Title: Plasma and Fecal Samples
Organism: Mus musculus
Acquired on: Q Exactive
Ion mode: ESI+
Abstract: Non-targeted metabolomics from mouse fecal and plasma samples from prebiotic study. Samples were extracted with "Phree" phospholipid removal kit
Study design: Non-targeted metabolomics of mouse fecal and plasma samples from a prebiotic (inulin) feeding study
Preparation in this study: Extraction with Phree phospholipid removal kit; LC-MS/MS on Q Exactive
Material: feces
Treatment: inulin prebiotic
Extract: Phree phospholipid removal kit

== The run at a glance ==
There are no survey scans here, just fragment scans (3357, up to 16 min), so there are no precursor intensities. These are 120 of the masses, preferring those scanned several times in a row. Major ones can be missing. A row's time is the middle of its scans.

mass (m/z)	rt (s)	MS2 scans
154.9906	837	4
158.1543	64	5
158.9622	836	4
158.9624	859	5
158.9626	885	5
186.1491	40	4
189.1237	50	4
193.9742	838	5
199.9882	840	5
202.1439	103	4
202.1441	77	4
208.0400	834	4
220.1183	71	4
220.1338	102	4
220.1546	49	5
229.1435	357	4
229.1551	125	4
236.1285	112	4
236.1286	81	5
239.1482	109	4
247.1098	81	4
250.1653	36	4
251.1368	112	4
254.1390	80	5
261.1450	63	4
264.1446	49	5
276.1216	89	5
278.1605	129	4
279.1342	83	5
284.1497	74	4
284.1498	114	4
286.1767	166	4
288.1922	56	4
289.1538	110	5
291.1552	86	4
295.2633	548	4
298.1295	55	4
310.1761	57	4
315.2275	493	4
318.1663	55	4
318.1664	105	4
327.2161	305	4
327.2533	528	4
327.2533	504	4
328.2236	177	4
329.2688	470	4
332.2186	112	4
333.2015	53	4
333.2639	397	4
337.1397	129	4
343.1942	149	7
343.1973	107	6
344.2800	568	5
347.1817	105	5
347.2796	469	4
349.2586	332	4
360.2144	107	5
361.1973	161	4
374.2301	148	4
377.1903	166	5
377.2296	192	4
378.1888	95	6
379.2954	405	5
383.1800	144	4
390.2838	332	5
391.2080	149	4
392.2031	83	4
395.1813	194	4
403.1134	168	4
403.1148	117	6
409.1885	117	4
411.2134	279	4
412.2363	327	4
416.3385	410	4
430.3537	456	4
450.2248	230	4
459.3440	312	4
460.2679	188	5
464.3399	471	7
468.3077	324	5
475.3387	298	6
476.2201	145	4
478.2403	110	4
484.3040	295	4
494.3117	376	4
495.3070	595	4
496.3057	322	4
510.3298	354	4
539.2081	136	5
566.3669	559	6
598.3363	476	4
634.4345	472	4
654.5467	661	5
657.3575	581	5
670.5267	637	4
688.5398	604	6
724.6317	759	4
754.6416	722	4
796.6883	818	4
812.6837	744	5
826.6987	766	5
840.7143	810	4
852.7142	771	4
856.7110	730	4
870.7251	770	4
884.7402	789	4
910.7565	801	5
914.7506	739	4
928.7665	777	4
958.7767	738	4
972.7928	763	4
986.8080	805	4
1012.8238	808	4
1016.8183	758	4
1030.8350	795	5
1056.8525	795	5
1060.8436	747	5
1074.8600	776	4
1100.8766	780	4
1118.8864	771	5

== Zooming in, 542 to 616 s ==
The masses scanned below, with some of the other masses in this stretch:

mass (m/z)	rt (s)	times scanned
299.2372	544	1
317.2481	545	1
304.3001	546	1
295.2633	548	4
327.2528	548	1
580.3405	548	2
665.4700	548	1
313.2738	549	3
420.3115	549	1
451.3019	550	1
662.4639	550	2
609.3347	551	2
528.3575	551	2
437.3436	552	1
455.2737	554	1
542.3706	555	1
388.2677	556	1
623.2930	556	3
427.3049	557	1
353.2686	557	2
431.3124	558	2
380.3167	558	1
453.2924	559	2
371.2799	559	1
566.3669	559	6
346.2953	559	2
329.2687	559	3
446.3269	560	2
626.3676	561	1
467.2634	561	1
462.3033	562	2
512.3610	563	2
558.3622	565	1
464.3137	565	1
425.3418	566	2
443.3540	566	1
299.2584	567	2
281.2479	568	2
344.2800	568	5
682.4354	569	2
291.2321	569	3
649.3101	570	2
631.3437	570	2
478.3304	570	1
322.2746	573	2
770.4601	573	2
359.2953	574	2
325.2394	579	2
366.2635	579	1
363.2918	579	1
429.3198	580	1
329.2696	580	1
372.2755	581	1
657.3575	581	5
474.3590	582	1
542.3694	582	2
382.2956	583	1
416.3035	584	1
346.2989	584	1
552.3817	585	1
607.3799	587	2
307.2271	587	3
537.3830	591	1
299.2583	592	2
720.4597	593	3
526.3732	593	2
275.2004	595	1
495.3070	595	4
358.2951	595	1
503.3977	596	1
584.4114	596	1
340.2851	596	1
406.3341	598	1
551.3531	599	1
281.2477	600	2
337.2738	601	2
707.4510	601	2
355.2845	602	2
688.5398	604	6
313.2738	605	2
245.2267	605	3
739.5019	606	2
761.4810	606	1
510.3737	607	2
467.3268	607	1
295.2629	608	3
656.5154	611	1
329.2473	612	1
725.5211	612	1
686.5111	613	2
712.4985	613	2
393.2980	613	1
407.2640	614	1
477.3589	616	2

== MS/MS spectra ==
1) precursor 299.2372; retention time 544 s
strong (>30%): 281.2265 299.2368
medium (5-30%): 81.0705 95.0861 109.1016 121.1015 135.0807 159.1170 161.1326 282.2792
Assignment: The ion is C21H31O+. Class: Steroids and steroid derivatives.
Peaks:
  81.0705 = C6H9+
  95.0861 = C7H11+
  109.1016 = C8H13+
  121.1015 = C9H13+
  135.0807 = C9H11O+
  159.1170 = C12H15+
  161.1326 = C12H17+
  281.2265 = C21H29+
  299.2368 = C21H31O+ (precursor)

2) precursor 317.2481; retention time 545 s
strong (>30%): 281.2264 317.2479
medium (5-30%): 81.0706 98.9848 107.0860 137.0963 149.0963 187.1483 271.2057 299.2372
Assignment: Tentatively pregnenolone, CC(=O)C1CCC2C3CC=C4CC(O)CCC4(C)C3CCC12C or a related isomer (C21H32O2, [M+H]+). Class: Steroids and steroid derivatives.
Peaks:
  81.0706 = C6H9+
  107.0860 = C8H11+
  137.0963 = C9H13O+
  149.0963 = C10H13O+
  187.1483 = C14H19+
  271.2057 = C19H27O+
  281.2264 = C21H29+
  299.2372 = C21H31O+
  317.2479 = C21H33O2+ (precursor)
Structure candidates for C21H32O2 [M+H]+, most likely first:
  0.49 pregnenolone, CC(=O)C1CCC2C3CC=C4CC(O)CCC4(C)C3CCC12C
  0.05 CC(=O)C1CCC2C3CC=C4CCCC(O)C4(C)C3CCC12C
  0.46 none of these

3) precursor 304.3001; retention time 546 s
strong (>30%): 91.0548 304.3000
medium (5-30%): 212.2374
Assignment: Benzododecinium, CCCCCCCCCCCC[N+](C)(C)Cc1ccccc1 or a close isomer (C21H38N, [M]+). Class: Benzene and substituted derivatives.
Peaks:
  91.0548 = C7H7+
  212.2374 = C14H30N+
  304.3000 = C21H38N+ (precursor)

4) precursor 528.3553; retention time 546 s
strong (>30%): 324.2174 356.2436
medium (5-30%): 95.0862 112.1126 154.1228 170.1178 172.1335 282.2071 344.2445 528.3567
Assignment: Fragments with one fitting formula: 112.1126 C7H14N+, 95.0862 C7H11+. Ranked ion formulas (unconfirmed): C28H50NO8+ 0.22.

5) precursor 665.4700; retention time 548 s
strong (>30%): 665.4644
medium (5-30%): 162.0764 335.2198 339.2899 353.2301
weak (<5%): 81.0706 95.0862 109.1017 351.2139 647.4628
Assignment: Precursor loses H2O to 647.4628. Fragments with one fitting formula: 109.1017 C8H13+, 95.0862 C7H11+, 81.0706 C6H9+. Ranked ion formulas (unconfirmed): C32H65N4O10+ 0.16.

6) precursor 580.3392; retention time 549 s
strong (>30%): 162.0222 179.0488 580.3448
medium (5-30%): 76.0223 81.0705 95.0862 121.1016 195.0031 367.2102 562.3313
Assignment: C30H50N3O6S+; most likely C30H49N3O6S as [M+H]+. No structure assigned. Class: Carboxylic acids and derivatives.
Peaks:
  76.0223 = C2H6NS+
  81.0705 = C6H9+
  95.0862 = C7H11+
  121.1016 = C9H13+
  162.0222 = C5H8NO3S+
  367.2102 = C18H29N3O5+•
  562.3313 = C30H48N3O5S+
  580.3448 = C30H50N3O6S+ (precursor)
Structure candidates for C30H49N3O6S [M+H]+, most likely first:
  0.47 CC(C)=CCCC(C)=CCCC(C)=CCCC(C)=CCSCC(NC(=O)CCC(N)C(=O)O)C(=O)NCC(=O)O
  0.14 CC(C)=CCCC(C)=CCCC(C)=CCCC(C)=CCNC(CCC(=O)NC(CS)C(=O)NCC(=O)O)C(=O)O
  0.39 none of these

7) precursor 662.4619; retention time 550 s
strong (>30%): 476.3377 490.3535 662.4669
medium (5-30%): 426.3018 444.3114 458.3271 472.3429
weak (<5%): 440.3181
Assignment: Ranked ion formulas (unconfirmed): C38H64NO8+ 0.76. If right, neutral C38H63NO8, [M+H]+. If C38H64NO8+: assigned product ions: 490.3535 C29H48NO5+, 476.3377 C28H46NO5+, 472.3429 C29H46NO4+, 458.3271 C28H44NO4+, 444.3114 C27H42NO4+, 426.3018 C27H40NO3+.

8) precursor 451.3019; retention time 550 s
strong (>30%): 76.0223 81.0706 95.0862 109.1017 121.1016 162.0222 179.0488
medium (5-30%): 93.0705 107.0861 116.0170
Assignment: Ion formula probably C25H43N2O3S+. A better scan would help confirm this.
Peaks:
  76.0223 = C2H6NS+
  81.0706 = C6H9+
  93.0705 = C7H9+
  95.0862 = C7H11+
  107.0861 = C8H11+
  109.1017 = C8H13+
  116.0170 = C4H6NOS+
  121.1016 = C9H13+
  162.0222 = C5H8NO3S+
Structure candidates for C25H42N2O3S [M+H]+, most likely first:
  0.29 S-[(2E,6E,10E)-geranylgeranyl]-cysteinylglycine, CC(C)=CCCC(C)=CCCC(C)=CCCC(C)=CCSCC(N)C(=O)NCC(=O)O
  0.71 none of these

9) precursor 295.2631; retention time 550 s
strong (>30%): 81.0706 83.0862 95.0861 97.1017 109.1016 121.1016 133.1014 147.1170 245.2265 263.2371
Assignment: C19H35O2+; most likely C19H34O2 as [M+H]+. No structure assigned. Class: Fatty Acyls.
Peaks:
  81.0706 = C6H9+
  83.0862 = C6H11+
  95.0861 = C7H11+
  97.1017 = C7H13+
  109.1016 = C8H13+
  121.1016 = C9H13+
  133.1014 = C10H13+
  147.1170 = C11H15+
  245.2265 = C18H29+
  263.2371 = C18H31O+

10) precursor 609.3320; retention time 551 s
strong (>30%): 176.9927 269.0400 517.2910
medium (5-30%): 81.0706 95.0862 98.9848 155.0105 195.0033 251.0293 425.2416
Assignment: Fragments with one fitting formula: 95.0862 C7H11+, 81.0706 C6H9+.

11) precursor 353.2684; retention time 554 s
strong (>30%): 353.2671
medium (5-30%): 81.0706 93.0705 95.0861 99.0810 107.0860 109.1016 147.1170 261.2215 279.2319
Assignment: Formula only (level 4): C21H36O4, [M+H]+.
Peaks:
  81.0706 = C6H9+
  93.0705 = C7H9+
  95.0861 = C7H11+
  99.0810 = C6H11O+
  107.0860 = C8H11+
  109.1016 = C8H13+
  147.1170 = C11H15+
  261.2215 = C18H29O+
  279.2319 = C18H31O2+
  353.2671 = C21H37O4+ (precursor)

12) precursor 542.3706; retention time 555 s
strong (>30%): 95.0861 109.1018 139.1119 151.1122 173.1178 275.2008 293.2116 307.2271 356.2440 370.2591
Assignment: The ion is C29H52NO8+.
Peaks:
  95.0861 = C7H11+
  109.1018 = C8H13+
  139.1119 = C9H15O+
  151.1122 = C10H15O+
  173.1178 = C9H17O3+
  275.2008 = C18H27O2+
  293.2116 = C18H29O3+
  307.2271 = C19H31O3+
  356.2440 = C19H34NO5+
  370.2591 = C20H36NO5+

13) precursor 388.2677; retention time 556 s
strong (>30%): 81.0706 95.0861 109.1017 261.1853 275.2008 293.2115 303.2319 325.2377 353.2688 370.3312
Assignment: The ion is C20H38NO6+.
Peaks:
  81.0706 = C6H9+
  95.0861 = C7H11+
  109.1017 = C8H13+
  261.1853 = C17H25O2+
  275.2008 = C18H27O2+
  293.2115 = C18H29O3+
  325.2377 = C19H33O4+

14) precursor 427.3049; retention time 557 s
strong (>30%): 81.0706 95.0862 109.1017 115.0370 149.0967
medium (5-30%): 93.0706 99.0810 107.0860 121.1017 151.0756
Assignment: Fragments with one fitting formula: 149.0967 C10H13O+, 121.1017 C9H13+, 109.1017 C8H13+, 107.0860 C8H11+, 99.0810 C6H11O+, 95.0862 C7H11+, 93.0706 C7H9+, 81.0706 C6H9+.

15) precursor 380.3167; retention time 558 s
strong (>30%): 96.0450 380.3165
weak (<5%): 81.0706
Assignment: The ion is C23H42NO3+.
Peaks:
  96.0450 = C5H6NO+
  380.3165 = C23H42NO3+ (precursor)

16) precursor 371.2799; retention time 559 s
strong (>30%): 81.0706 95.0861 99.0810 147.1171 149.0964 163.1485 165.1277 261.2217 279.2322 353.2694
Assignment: Probably MG 18:2;O, C21H38O5, as [M+H]+.
Peaks:
  81.0706 = C6H9+
  95.0861 = C7H11+
  99.0810 = C6H11O+
  147.1171 = C11H15+
  149.0964 = C10H13O+
  163.1485 = C12H19+
  165.1277 = C11H17O+
  261.2217 = C18H29O+
  279.2322 = C18H31O2+
  353.2694 = C21H37O4+

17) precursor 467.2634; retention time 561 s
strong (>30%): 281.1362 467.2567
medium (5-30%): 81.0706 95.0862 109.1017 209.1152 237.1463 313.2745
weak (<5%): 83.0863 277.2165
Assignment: Fragments with one fitting formula: 109.1017 C8H13+, 95.0862 C7H11+, 83.0863 C6H11+, 81.0706 C6H9+.

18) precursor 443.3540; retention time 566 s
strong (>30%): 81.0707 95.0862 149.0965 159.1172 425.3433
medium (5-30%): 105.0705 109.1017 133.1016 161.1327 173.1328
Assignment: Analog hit: 7alpha-Hydroxycholesterol | CC(C)CCCC(C)C1CCC2C3C(O)C=C4CC(O)CCC4(C)C3CCC12C | [M+H-H2O]+ | delta +58.0055 | +C2H2O2. 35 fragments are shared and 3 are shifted. Ion formula C29H47O3+. The scaffold is a hypothesis.
Peaks:
  81.0707 = C6H9+
  95.0862 = C7H11+
  105.0705 = C8H9+
  109.1017 = C8H13+
  133.1016 = C10H13+
  159.1172 = C12H15+
  161.1327 = C12H17+
  173.1328 = C13H17+
  425.3433 = C29H45O2+

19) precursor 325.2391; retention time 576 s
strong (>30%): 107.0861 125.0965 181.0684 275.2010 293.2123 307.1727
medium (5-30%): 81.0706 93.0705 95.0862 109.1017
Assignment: C19H33O4+; most likely C19H32O4 as [M+H]+. No structure assigned.
Peaks:
  81.0706 = C6H9+
  93.0705 = C7H9+
  95.0862 = C7H11+
  107.0861 = C8H11+
  109.1017 = C8H13+
  125.0965 = C8H13O+
  275.2010 = C18H27O2+
  293.2123 = C18H29O3+

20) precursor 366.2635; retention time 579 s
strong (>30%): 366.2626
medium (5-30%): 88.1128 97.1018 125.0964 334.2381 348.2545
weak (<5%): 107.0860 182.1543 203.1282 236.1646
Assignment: The ion is C21H36NO4+.
Peaks:
  88.1128 = C5H14N+
  97.1018 = C7H13+
  107.0860 = C8H11+
  125.0964 = C8H13O+
  182.1543 = C11H20NO+
  203.1282 = C10H19O4+
  236.1646 = C14H22NO2+
  334.2381 = C20H32NO3+
  348.2545 = C21H34NO3+
  366.2626 = C21H36NO4+ (precursor)

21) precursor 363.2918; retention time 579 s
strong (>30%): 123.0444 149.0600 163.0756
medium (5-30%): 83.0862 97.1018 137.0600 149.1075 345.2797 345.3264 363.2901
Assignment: The ion is C23H39O3+.
Peaks:
  83.0862 = C6H11+
  97.1018 = C7H13+
  123.0444 = C7H7O2+
  137.0600 = C8H9O2+
  149.0600 = C9H9O2+
  163.0756 = C10H11O2+
  345.2797 = C23H37O2+
  363.2901 = C23H39O3+ (precursor)

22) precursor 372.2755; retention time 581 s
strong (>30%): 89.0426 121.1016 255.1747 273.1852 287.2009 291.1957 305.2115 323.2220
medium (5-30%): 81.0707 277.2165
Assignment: C20H38NO5+; most likely C20H34O5 as [M+NH4]+. No structure assigned.
Peaks:
  81.0707 = C6H9+
  121.1016 = C9H13+
  255.1747 = C18H23O+
  273.1852 = C18H25O2+
  277.2165 = C18H29O2+
  287.2009 = C19H27O2+
  291.1957 = C18H27O3+
  305.2115 = C19H29O3+
  323.2220 = C19H31O4+

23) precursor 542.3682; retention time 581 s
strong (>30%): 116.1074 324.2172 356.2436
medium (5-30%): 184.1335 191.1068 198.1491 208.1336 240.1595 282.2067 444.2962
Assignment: Level 4: C29H51NO8 | [M+H]+.
Peaks:
  116.1074 = C6H14NO+
  184.1335 = C10H18NO2+
  191.1068 = C12H15O2+
  198.1491 = C11H20NO2+
  208.1336 = C12H18NO2+
  240.1595 = C13H22NO3+
  282.2067 = C16H28NO3+
  324.2172 = C18H30NO4+
  356.2436 = C19H34NO5+
  444.2962 = C23H42NO7+

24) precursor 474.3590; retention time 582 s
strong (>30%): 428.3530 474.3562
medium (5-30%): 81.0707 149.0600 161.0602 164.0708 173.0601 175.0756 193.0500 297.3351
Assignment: The ion is C29H48NO4+. Class: Carboxylic acids and derivatives.
Peaks:
  81.0707 = C6H9+
  149.0600 = C9H9O2+
  161.0602 = C10H9O2+
  164.0708 = C9H10NO2+
  173.0601 = C11H9O2+
  175.0756 = C11H11O2+
  193.0500 = C10H9O4+
  428.3530 = C28H46NO2+
  474.3562 = C29H48NO4+ (precursor)

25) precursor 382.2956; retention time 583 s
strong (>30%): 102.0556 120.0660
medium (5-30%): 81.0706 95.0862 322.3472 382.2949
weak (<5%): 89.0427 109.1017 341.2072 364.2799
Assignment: The ion is C22H40NO4+.
Peaks:
  81.0706 = C6H9+
  95.0862 = C7H11+
  102.0556 = C4H8NO2+
  120.0660 = C4H10NO3+
  382.2949 = C22H40NO4+ (precursor)

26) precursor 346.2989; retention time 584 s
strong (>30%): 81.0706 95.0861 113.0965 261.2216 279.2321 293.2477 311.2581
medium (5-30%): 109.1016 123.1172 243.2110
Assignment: Fragments with one fitting formula: 123.1172 C9H15+, 113.0965 C7H13O+, 109.1016 C8H13+, 95.0861 C7H11+, 81.0706 C6H9+.

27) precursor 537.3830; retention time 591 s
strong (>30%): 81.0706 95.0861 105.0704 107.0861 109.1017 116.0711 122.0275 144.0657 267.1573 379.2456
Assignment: Fragments with one fitting formula: 144.0657 C6H10NO3+, 116.0711 C5H10NO2+, 109.1017 C8H13+, 107.0861 C8H11+, 105.0704 C8H9+, 95.0861 C7H11+, 81.0706 C6H9+.

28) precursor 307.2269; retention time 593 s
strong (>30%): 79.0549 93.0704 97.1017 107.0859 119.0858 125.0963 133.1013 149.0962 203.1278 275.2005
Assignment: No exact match. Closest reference: FA 18:4;O ([M+H]+ 293.2111), shifted by +14.0157 (+CH2). 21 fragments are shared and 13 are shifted. That gives C19H30O3 ([M+H]+). Suggests one more CH2 (methylated form or homolog). The scaffold is a hypothesis.
Peaks:
  79.0549 = C6H7+
  93.0704 = C7H9+
  97.1017 = C7H13+
  107.0859 = C8H11+
  119.0858 = C9H11+
  125.0963 = C8H13O+
  133.1013 = C10H13+
  149.0962 = C10H13O+
  275.2005 = C18H27O2+

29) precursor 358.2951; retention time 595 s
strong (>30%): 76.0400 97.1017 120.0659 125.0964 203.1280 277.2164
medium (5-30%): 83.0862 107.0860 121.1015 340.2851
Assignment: The ion is C20H40NO4+.
Peaks:
  76.0400 = C2H6NO2+
  83.0862 = C6H11+
  97.1017 = C7H13+
  107.0860 = C8H11+
  120.0659 = C4H10NO3+
  121.1015 = C9H13+
  125.0964 = C8H13O+
  203.1280 = C10H19O4+
  277.2164 = C18H29O2+
  340.2851 = C20H38NO3+

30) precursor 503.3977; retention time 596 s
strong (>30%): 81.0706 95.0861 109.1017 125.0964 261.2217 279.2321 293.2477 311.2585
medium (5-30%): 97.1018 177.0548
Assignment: Fragments with one fitting formula: 125.0964 C8H13O+, 109.1017 C8H13+, 97.1018 C7H13+, 95.0861 C7H11+, 81.0706 C6H9+.

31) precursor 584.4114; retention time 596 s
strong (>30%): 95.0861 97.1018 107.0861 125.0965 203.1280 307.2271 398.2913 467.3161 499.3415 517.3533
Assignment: Fragments with one fitting formula: 125.0965 C8H13O+, 107.0861 C8H11+, 97.1018 C7H13+, 95.0861 C7H11+.

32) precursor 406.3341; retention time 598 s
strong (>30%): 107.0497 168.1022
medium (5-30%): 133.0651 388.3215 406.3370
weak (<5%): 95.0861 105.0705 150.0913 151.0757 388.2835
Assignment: C25H44NO3+; most likely C25H43NO3 as [M+H]+. No structure assigned. Class: Benzene and substituted derivatives.
Peaks:
  107.0497 = C7H7O+
  133.0651 = C9H9O+
  150.0913 = C9H12NO+
  151.0757 = C9H11O2+
  168.1022 = C9H14NO2+
  388.3215 = C25H42NO2+
  406.3370 = C25H44NO3+ (precursor)
Structure candidates for C25H43NO3 [M+H]+, most likely first:
  0.17 CCCCCCCCCCCCCCCC(=O)NC(CO)Cc1ccc(O)cc1 (in silico)
  0.83 none of these

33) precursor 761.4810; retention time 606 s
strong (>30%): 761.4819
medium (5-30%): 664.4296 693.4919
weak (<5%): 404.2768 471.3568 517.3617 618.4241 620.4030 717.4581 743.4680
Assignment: C42H66N4NaO7+; most likely C42H66N4O7 as [M+Na]+. No structure assigned. This ion alone may not settle the call.
Peaks:
  618.4241 = C36H57N3NaO4+
  620.4030 = C35H55N3NaO5+
  664.4296 = C37H59N3NaO6+
  761.4819 = C42H66N4NaO7+ (precursor)

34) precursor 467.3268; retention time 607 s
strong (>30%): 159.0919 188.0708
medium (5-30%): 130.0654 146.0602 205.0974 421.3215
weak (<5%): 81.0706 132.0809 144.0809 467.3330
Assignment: C29H43N2O3+; most likely C29H42N2O3 as [M+H]+. No structure assigned. Class: Carboxylic acids and derivatives.
Peaks:
  130.0654 = C9H8N+
  132.0809 = C9H10N+
  146.0602 = C9H8NO+
  159.0919 = C10H11N2+
  188.0708 = C11H10NO2+
  205.0974 = C11H13N2O2+
  421.3215 = C28H41N2O+
  467.3330 = C29H43N2O3+ (precursor)

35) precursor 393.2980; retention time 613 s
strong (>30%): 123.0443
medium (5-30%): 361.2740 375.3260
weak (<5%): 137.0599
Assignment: C24H41O4+; most likely C24H40O4 as [M+H]+. No structure assigned.
Peaks:
  123.0443 = C7H7O2+
  361.2740 = C23H37O3+
Structure candidates for C24H40O4 [M+H]+, most likely first:
  0.13 COC(=O)CCCCCCCCCCCCCCCCc1cc(O)cc(O)c1 (in silico)
  0.87 none of these

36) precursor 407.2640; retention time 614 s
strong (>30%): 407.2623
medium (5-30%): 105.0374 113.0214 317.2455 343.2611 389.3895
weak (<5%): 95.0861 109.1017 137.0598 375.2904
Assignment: Fragments with one fitting formula: 109.1017 C8H13+, 95.0861 C7H11+.

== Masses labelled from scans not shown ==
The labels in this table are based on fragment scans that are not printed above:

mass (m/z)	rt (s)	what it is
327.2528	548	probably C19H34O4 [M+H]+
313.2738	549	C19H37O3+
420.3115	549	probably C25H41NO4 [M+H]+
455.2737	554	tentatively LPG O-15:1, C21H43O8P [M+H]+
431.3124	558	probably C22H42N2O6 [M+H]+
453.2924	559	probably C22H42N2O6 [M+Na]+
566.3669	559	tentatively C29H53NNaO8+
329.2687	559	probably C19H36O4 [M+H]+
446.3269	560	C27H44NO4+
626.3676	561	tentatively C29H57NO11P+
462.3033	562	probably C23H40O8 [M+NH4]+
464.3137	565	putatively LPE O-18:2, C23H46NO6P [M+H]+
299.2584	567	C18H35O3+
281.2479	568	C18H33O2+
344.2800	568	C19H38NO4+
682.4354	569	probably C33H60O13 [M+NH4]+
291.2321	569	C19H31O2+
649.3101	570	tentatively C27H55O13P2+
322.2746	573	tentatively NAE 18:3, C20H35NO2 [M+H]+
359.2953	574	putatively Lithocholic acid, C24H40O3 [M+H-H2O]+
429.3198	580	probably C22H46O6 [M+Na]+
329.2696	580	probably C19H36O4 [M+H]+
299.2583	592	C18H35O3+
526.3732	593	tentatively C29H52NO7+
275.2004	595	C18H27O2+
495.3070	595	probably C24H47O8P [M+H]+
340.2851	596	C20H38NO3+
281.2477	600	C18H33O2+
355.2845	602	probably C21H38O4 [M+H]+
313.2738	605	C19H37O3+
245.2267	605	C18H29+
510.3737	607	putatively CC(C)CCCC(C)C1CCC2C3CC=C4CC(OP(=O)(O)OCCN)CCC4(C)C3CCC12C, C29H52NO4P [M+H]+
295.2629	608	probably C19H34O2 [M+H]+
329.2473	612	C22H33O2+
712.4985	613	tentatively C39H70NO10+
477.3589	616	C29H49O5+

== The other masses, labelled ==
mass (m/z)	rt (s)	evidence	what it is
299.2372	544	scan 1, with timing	probably [M+H-H2O]+ of the molecule that gives 317.2481 (tentatively pregnenolone or an isomer)
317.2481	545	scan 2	tentatively pregnenolone or an isomer, C21H32O2 [M+H]+
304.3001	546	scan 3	Benzododecinium or an isomer, C21H38N [M]+, usually a lab contaminant
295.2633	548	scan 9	probably C19H34O2 [M+H]+
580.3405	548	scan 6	probably C30H49N3O6S [M+H]+
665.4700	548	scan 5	unknown
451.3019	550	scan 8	tentatively C25H43N2O3S+
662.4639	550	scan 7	unknown
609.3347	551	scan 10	unknown
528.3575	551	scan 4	unknown
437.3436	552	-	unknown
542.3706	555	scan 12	C29H52NO8+
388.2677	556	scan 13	C20H38NO6+
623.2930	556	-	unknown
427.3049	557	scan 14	unknown
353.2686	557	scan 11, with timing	probably [M+H-H2O]+ of the molecule that gives 371.2799 (likely MG 18:2;O)
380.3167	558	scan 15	C23H42NO3+
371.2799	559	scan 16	likely MG 18:2;O, C21H38O5 [M+H]+
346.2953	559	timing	probably [M+NH4]+ of the molecule that gives 329.2687 (C19H36O4)
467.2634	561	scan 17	unknown
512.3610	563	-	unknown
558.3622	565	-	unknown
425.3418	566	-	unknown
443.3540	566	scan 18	C29H47O3+
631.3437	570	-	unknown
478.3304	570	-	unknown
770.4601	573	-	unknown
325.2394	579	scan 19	probably C19H32O4 [M+H]+
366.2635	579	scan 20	C21H36NO4+
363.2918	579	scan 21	C23H39O3+
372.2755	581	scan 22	probably C20H34O5 [M+NH4]+
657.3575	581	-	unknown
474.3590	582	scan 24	C29H48NO4+
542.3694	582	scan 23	probably C29H51NO8 [M+H]+
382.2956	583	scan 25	C22H40NO4+
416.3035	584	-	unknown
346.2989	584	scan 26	unknown
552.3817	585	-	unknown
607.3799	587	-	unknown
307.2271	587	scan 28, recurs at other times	probably C19H30O3 [M+H]+ (perhaps background, or a peak's tail)
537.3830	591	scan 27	unknown
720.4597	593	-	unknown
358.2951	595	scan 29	C20H40NO4+
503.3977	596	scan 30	unknown
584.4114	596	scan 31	unknown
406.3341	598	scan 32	probably C25H43NO3 [M+H]+
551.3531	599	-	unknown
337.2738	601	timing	probably [M+H-H2O]+ of the molecule that gives 355.2845 (C21H38O4)
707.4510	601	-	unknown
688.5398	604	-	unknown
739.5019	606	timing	probably [M+H]+ of the molecule that gives 761.4810 (C42H66N4O7)
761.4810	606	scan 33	probably C42H66N4O7 [M+Na]+
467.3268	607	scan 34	probably C29H42N2O3 [M+H]+
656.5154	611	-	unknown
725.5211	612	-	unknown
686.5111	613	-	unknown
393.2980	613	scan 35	probably C24H40O4 [M+H]+
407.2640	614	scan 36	unknown

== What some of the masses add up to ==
- At 545 s, 2 masses probably come from one molecule, tentatively pregnenolone or an isomer (C21H32O2): 317.2481 [M+H]+ and 299.2372 [M+H-H2O]+.
- At 559 s, 2 masses probably come from one molecule, likely MG 18:2;O (C21H38O5): 371.2799 [M+H]+ and 353.2686 [M+H-H2O]+.
- At 559 s, 2 masses probably come from one molecule, C19H36O4: 329.2687 [M+H]+ and 346.2953 [M+NH4]+.
- At 602 s, 2 masses probably come from one molecule, C21H38O4: 355.2845 [M+H]+ and 337.2738 [M+H-H2O]+.
- At 606 s, 2 masses probably come from one molecule, C42H66N4O7: 761.4810 [M+Na]+ and 739.5019 [M+H]+.